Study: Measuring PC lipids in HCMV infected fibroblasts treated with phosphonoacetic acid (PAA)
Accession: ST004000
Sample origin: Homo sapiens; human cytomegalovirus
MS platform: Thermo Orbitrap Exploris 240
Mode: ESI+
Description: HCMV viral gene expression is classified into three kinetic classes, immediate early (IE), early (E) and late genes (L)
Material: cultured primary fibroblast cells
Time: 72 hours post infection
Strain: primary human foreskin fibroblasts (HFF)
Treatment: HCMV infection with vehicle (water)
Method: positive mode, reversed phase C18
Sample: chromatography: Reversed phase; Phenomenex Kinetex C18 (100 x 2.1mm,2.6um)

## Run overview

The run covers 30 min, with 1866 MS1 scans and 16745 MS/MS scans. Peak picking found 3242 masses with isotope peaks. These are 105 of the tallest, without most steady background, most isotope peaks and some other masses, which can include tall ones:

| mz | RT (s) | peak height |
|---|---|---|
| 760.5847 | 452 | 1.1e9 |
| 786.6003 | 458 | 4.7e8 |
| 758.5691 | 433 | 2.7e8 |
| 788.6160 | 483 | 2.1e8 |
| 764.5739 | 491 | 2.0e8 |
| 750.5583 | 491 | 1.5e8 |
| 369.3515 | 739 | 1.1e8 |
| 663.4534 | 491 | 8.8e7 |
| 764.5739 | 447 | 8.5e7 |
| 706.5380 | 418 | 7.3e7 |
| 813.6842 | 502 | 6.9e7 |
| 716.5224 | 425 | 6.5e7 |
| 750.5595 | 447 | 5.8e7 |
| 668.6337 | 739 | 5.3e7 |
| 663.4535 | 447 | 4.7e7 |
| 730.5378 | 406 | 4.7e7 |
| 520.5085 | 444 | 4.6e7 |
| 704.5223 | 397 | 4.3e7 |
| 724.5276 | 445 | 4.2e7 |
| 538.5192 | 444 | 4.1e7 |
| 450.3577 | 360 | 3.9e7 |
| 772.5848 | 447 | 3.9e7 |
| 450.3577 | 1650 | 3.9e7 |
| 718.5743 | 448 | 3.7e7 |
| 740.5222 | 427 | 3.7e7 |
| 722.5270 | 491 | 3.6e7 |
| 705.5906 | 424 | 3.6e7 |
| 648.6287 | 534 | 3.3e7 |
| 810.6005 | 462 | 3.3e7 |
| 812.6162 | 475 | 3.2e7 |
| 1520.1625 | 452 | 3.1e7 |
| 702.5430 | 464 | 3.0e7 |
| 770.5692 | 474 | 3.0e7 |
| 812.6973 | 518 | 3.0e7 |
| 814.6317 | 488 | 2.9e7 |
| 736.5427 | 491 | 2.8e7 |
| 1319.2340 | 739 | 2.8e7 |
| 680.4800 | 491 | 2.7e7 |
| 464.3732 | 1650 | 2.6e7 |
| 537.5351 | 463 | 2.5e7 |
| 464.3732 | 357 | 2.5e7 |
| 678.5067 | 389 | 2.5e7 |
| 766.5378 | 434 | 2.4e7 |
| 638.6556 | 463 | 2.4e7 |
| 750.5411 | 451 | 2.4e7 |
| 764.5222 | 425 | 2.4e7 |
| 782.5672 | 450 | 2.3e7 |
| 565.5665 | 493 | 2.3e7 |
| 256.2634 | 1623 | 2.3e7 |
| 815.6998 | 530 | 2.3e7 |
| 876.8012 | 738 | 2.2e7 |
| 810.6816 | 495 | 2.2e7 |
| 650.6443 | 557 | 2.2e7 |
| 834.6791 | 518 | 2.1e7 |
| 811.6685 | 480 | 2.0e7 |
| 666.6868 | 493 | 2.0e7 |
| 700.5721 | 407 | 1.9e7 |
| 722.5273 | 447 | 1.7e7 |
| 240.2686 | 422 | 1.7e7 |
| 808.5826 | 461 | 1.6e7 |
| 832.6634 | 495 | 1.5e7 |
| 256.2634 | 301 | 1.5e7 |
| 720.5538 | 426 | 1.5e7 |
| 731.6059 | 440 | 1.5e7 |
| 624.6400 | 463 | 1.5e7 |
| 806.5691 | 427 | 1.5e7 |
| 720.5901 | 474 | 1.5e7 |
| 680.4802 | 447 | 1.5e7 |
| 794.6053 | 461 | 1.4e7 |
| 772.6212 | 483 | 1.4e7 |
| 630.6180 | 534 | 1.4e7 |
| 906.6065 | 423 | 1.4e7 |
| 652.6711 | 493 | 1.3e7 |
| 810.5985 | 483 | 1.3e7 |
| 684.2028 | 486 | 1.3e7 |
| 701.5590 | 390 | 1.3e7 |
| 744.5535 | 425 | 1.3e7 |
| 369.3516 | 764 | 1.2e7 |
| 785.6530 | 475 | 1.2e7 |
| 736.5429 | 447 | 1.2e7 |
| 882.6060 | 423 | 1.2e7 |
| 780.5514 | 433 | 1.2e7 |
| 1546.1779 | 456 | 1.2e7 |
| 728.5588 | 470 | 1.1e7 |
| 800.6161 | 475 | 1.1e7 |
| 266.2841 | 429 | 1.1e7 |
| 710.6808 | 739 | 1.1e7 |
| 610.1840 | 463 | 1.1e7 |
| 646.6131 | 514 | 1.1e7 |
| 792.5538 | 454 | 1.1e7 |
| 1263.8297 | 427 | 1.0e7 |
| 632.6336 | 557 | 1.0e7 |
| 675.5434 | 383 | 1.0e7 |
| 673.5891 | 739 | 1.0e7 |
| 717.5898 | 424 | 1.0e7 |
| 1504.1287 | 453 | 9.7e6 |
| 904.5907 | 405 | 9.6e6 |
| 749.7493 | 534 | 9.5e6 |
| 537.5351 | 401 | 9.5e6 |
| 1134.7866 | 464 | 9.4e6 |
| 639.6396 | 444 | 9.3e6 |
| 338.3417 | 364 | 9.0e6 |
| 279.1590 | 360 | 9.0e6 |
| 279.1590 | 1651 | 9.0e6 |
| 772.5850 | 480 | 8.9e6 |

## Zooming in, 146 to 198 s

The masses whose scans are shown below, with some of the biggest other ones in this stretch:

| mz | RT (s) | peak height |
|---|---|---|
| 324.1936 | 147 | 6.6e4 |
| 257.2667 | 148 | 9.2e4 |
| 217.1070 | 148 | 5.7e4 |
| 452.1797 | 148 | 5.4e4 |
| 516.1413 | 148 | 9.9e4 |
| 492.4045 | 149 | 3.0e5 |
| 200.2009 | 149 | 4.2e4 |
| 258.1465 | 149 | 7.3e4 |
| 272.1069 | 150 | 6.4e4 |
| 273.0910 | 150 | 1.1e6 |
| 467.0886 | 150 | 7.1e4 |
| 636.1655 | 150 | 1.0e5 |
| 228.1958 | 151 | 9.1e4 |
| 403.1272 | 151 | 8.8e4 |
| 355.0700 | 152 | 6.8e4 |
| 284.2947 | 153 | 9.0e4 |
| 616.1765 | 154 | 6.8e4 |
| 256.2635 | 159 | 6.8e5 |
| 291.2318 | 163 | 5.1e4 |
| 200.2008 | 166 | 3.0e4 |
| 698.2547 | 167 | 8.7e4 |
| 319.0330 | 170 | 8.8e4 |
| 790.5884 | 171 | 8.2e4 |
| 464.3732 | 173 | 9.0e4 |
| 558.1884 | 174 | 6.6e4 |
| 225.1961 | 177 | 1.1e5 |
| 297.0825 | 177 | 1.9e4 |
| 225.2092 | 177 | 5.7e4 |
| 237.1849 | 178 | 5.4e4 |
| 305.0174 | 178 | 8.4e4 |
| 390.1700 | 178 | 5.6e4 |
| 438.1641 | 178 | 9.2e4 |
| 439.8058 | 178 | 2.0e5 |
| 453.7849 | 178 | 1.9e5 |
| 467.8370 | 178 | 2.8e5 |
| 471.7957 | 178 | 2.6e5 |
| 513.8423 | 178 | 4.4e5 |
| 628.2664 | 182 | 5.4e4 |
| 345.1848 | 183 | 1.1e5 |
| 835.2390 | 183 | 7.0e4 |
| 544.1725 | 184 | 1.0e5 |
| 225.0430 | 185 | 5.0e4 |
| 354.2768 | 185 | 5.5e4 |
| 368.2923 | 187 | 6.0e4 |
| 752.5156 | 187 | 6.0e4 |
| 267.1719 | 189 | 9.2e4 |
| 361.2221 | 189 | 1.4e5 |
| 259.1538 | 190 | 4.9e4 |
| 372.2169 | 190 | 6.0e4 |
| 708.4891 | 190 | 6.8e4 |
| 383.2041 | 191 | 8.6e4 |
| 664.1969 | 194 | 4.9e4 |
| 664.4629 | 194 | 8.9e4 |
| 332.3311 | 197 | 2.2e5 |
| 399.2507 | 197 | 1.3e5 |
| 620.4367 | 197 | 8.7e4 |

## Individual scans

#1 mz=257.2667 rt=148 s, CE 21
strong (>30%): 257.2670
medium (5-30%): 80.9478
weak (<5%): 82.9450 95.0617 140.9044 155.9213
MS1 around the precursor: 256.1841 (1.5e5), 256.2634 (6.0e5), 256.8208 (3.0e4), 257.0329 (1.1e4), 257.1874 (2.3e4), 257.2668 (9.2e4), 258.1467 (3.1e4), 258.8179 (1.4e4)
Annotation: Reads as inorganic or metal-containing ion. A better scan would help confirm this. (p = 0.78)

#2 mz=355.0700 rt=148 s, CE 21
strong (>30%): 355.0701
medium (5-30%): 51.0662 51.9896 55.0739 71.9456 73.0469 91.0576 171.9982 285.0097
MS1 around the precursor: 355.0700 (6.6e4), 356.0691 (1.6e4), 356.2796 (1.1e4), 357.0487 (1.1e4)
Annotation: Reads as siloxane background ion. A better scan would help confirm this. (p = 0.93)

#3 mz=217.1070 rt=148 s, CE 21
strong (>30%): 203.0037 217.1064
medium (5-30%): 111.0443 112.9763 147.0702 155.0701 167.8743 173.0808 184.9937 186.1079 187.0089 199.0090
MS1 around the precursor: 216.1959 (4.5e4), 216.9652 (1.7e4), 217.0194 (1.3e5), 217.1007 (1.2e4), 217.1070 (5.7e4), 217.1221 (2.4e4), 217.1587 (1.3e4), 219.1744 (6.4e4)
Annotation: Best ion formula, uncertain: C10H17O5+. This spectrum alone may not be enough to confirm it. The spectrum may be mixed.

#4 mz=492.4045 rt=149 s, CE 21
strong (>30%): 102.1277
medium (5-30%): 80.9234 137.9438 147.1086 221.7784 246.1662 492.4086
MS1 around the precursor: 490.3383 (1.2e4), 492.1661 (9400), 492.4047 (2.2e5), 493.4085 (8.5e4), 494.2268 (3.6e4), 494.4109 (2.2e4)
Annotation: Best ion formula, uncertain: C30H54NO4+. A better scan would help confirm this. (p = 0.83).
Assigned peaks:
  492.4086: C30H54NO4+ (precursor)
  102.1277: C6H16N+

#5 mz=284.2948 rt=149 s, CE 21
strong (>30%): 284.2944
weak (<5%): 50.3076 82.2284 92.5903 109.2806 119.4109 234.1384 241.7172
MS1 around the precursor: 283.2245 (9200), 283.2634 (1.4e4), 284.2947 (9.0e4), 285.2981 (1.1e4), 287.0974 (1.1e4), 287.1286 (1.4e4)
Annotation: Best ion formula, uncertain: C18H38NO+. A better scan would help confirm this.

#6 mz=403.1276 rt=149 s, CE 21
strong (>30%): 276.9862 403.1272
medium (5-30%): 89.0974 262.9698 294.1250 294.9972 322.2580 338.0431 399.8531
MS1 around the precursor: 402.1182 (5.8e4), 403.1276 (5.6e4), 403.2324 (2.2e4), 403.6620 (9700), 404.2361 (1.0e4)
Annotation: Reads as metal adduct ion. (p = 0.58)

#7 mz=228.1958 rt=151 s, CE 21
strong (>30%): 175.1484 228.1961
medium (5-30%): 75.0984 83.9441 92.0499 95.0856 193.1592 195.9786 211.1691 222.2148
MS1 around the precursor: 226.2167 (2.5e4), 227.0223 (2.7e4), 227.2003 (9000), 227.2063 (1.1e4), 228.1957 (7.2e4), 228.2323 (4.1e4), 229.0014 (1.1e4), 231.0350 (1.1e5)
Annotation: The ion is C13H26NO2+. (p = 0.96).
Assigned peaks:
  228.1961: C13H26NO2+ (precursor)
  211.1691: C13H23O2+ (NH3 lost)
  193.1592: C13H21O+ (H2O + NH3 lost)
  175.1484: C13H19+ (2 H2O + NH3 lost)
  95.0856: C7H11+
  92.0499: C6H6N+

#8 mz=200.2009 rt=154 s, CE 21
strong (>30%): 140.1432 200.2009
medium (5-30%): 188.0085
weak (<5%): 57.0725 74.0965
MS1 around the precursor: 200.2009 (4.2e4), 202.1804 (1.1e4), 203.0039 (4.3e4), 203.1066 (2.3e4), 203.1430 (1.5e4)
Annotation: The ion is C12H26NO+. (p = 1.00).
Assigned peaks:
  200.2009: C12H26NO+ (precursor)
  140.1432: C9H18N+ (C3H8O lost)
  74.0965: C4H12N+

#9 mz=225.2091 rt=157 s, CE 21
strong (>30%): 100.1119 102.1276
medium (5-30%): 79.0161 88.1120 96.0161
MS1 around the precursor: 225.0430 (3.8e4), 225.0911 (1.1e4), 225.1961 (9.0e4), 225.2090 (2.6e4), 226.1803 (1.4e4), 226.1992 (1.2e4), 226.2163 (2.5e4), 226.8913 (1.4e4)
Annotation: Unassigned. The spectrum may be mixed.

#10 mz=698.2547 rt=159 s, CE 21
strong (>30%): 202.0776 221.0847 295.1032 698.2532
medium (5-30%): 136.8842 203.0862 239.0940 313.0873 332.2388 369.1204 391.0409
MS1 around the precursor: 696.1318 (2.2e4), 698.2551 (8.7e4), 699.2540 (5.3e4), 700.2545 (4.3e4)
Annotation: Reads as siloxane background ion. A better scan would help confirm this. (p = 0.93)

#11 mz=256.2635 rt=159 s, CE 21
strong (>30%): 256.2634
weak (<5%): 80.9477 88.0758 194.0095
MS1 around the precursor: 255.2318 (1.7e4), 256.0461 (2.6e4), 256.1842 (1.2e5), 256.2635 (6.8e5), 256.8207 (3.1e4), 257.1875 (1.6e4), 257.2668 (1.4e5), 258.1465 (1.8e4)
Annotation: The ion is C16H34NO+. A better scan would help confirm this.

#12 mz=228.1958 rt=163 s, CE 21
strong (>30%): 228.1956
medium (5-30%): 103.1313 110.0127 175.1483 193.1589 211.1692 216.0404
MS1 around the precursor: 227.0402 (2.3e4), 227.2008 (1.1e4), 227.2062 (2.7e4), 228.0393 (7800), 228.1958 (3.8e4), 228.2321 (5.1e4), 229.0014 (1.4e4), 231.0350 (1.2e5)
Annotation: The ion is C13H26NO2+. (p = 0.96).
Assigned peaks:
  228.1956: C13H26NO2+ (precursor)
  211.1692: C13H23O2+ (NH3 lost)
  193.1589: C13H21O+ (H2O + NH3 lost)
  175.1483: C13H19+ (2 H2O + NH3 lost)

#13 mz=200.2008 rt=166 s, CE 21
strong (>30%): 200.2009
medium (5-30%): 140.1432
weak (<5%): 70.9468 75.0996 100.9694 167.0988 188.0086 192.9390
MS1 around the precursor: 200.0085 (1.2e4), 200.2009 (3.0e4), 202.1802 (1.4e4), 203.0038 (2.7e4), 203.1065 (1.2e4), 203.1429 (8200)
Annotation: C12H26NO+; most likely C12H25NO as [M+H]+. No structure assigned. (p = 0.93).
Assigned peaks:
  200.2009: C12H26NO+ (precursor)
  140.1432: C9H18N+ (C3H8O lost)

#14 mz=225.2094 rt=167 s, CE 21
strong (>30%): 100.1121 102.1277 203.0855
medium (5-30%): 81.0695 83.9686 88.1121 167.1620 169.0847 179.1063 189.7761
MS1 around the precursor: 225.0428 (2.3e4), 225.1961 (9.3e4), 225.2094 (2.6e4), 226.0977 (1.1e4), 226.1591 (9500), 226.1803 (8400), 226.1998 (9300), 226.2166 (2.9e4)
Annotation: No annotation. The spectrum may be mixed.

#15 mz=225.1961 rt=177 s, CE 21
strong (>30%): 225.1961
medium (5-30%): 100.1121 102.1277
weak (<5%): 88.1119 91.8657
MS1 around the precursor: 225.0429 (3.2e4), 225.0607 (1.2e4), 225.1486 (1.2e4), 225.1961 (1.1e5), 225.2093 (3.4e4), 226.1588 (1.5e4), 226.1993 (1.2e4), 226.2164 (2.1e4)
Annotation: [M+H]+ of C13H24N2O: Dicyclohexylurea, O=C(NC1CCCCC1)NC1CCCCC1. (p = 0.92).
Assigned peaks:
  225.1961: C13H25N2O+ (precursor)
  102.1277: C6H16N+
  100.1121: C6H14N+
  88.1119: C5H14N+
Ranked candidates for C13H24N2O [M+H]+:
  Dicyclohexylurea, O=C(NC1CCCCC1)NC1CCCCC1: 92%
  none of these: 8%

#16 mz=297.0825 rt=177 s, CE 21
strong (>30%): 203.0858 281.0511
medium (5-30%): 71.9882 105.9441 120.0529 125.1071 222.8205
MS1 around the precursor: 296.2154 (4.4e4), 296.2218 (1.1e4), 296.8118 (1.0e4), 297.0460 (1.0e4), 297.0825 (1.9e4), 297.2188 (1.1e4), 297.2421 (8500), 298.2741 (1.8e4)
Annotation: Reads as siloxane background ion. A better scan would help confirm this. (p = 0.93) The spectrum may be mixed.

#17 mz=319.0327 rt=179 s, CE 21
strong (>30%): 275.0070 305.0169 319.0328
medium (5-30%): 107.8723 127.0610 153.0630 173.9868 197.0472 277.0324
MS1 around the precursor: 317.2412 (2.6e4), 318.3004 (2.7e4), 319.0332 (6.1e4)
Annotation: Tentative formulas, best first: C11H12ClN2O7+ 0.50.

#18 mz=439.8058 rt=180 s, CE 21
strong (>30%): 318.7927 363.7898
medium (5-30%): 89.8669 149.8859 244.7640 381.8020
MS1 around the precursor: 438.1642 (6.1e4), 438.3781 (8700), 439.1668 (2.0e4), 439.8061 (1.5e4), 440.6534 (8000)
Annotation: Reads as inorganic or metal-containing ion. (p = 0.65) The spectrum may be mixed.

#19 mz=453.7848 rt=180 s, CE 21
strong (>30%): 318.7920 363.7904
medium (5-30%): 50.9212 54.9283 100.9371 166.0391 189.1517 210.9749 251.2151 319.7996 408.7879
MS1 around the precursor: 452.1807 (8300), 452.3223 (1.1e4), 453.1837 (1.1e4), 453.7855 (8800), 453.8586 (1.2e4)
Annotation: Reads as inorganic or metal-containing ion. (p = 0.65) The spectrum may be mixed.

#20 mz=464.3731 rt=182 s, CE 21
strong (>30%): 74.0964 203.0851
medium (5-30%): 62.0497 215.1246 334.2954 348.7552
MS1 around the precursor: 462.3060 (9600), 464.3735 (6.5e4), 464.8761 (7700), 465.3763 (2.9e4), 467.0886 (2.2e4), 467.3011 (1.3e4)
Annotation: Best ion formula, uncertain: C28H50NO4+. A better scan would help confirm this.

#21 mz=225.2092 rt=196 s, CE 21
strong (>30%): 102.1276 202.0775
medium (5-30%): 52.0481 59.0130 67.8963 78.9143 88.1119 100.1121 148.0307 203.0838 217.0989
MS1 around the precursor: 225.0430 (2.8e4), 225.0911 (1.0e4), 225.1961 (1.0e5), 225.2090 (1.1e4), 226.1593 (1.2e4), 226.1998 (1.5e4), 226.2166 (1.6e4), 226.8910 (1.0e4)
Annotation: No annotation. The spectrum may be mixed.

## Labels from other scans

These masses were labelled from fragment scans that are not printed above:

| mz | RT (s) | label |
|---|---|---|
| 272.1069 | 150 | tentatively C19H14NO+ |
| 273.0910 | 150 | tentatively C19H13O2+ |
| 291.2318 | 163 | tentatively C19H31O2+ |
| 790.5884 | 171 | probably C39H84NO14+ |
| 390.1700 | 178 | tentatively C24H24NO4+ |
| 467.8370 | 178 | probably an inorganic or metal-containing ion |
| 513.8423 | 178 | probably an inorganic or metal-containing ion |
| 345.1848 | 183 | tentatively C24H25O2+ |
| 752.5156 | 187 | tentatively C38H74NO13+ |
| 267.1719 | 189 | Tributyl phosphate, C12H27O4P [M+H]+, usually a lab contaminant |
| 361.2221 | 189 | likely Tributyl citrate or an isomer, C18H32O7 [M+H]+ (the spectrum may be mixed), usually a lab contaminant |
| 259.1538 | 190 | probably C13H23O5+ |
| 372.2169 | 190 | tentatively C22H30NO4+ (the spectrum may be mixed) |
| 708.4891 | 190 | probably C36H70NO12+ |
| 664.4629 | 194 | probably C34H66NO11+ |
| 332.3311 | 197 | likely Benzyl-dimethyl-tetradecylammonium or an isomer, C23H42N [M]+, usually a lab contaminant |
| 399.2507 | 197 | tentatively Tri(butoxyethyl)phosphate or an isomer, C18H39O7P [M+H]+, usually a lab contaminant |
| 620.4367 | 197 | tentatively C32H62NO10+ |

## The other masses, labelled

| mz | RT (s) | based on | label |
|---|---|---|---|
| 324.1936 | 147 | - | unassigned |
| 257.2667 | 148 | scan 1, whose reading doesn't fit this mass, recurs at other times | unassigned (perhaps background, or a peak's tail) |
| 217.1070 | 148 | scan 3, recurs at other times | tentatively C10H17O5+ (the spectrum may be mixed) (perhaps background, or a peak's tail) |
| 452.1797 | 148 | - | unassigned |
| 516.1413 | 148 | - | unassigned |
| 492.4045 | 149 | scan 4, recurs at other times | tentatively C30H54NO4+ (perhaps background, or a peak's tail) |
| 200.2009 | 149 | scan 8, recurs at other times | C12H26NO+ (perhaps background, or a peak's tail) |
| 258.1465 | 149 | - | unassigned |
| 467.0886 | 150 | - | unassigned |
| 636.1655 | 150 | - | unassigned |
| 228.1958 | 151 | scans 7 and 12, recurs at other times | C13H26NO2+ (perhaps background, or a peak's tail) |
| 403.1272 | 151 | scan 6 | probably a metal adduct ion |
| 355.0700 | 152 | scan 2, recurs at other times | probably a siloxane background ion (perhaps background, or a peak's tail) |
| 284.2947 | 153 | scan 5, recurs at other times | tentatively C18H38NO+ (perhaps background, or a peak's tail) |
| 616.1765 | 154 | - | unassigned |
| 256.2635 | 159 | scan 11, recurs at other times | probably C16H34NO+ (perhaps background, or a peak's tail) |
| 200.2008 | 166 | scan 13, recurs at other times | probably C12H25NO [M+H]+ (perhaps background, or a peak's tail) |
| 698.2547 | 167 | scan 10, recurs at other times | probably a siloxane background ion (perhaps background, or a peak's tail) |
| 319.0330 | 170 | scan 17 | unassigned |
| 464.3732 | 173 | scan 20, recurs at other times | tentatively C28H50NO4+ (perhaps background, or a peak's tail) |
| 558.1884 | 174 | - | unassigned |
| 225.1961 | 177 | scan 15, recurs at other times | Dicyclohexylurea, C13H24N2O [M+H]+, usually a lab contaminant (perhaps background, or a peak's tail) |
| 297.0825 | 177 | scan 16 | probably a siloxane background ion |
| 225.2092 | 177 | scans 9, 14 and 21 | unassigned |
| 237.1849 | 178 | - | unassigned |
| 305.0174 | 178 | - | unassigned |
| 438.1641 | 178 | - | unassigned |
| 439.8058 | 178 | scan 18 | probably an inorganic or metal-containing ion |
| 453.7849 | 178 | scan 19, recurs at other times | probably an inorganic or metal-containing ion (perhaps background, or a peak's tail) |
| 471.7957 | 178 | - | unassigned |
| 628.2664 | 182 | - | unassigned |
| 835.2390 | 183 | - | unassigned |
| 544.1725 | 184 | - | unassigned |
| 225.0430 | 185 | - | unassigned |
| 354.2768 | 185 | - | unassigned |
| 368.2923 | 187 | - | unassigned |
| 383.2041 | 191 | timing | probably [M+Na]+ of the molecule that gives 361.2221 (likely Tributyl citrate or an isomer), usually a lab contaminant |
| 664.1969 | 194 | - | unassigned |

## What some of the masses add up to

- At 189 s, 2 masses probably come from one molecule, likely Tributyl citrate or an isomer (C18H32O7), usually a lab contaminant: 361.2221 [M+H]+ and 383.2041 [M+Na]+.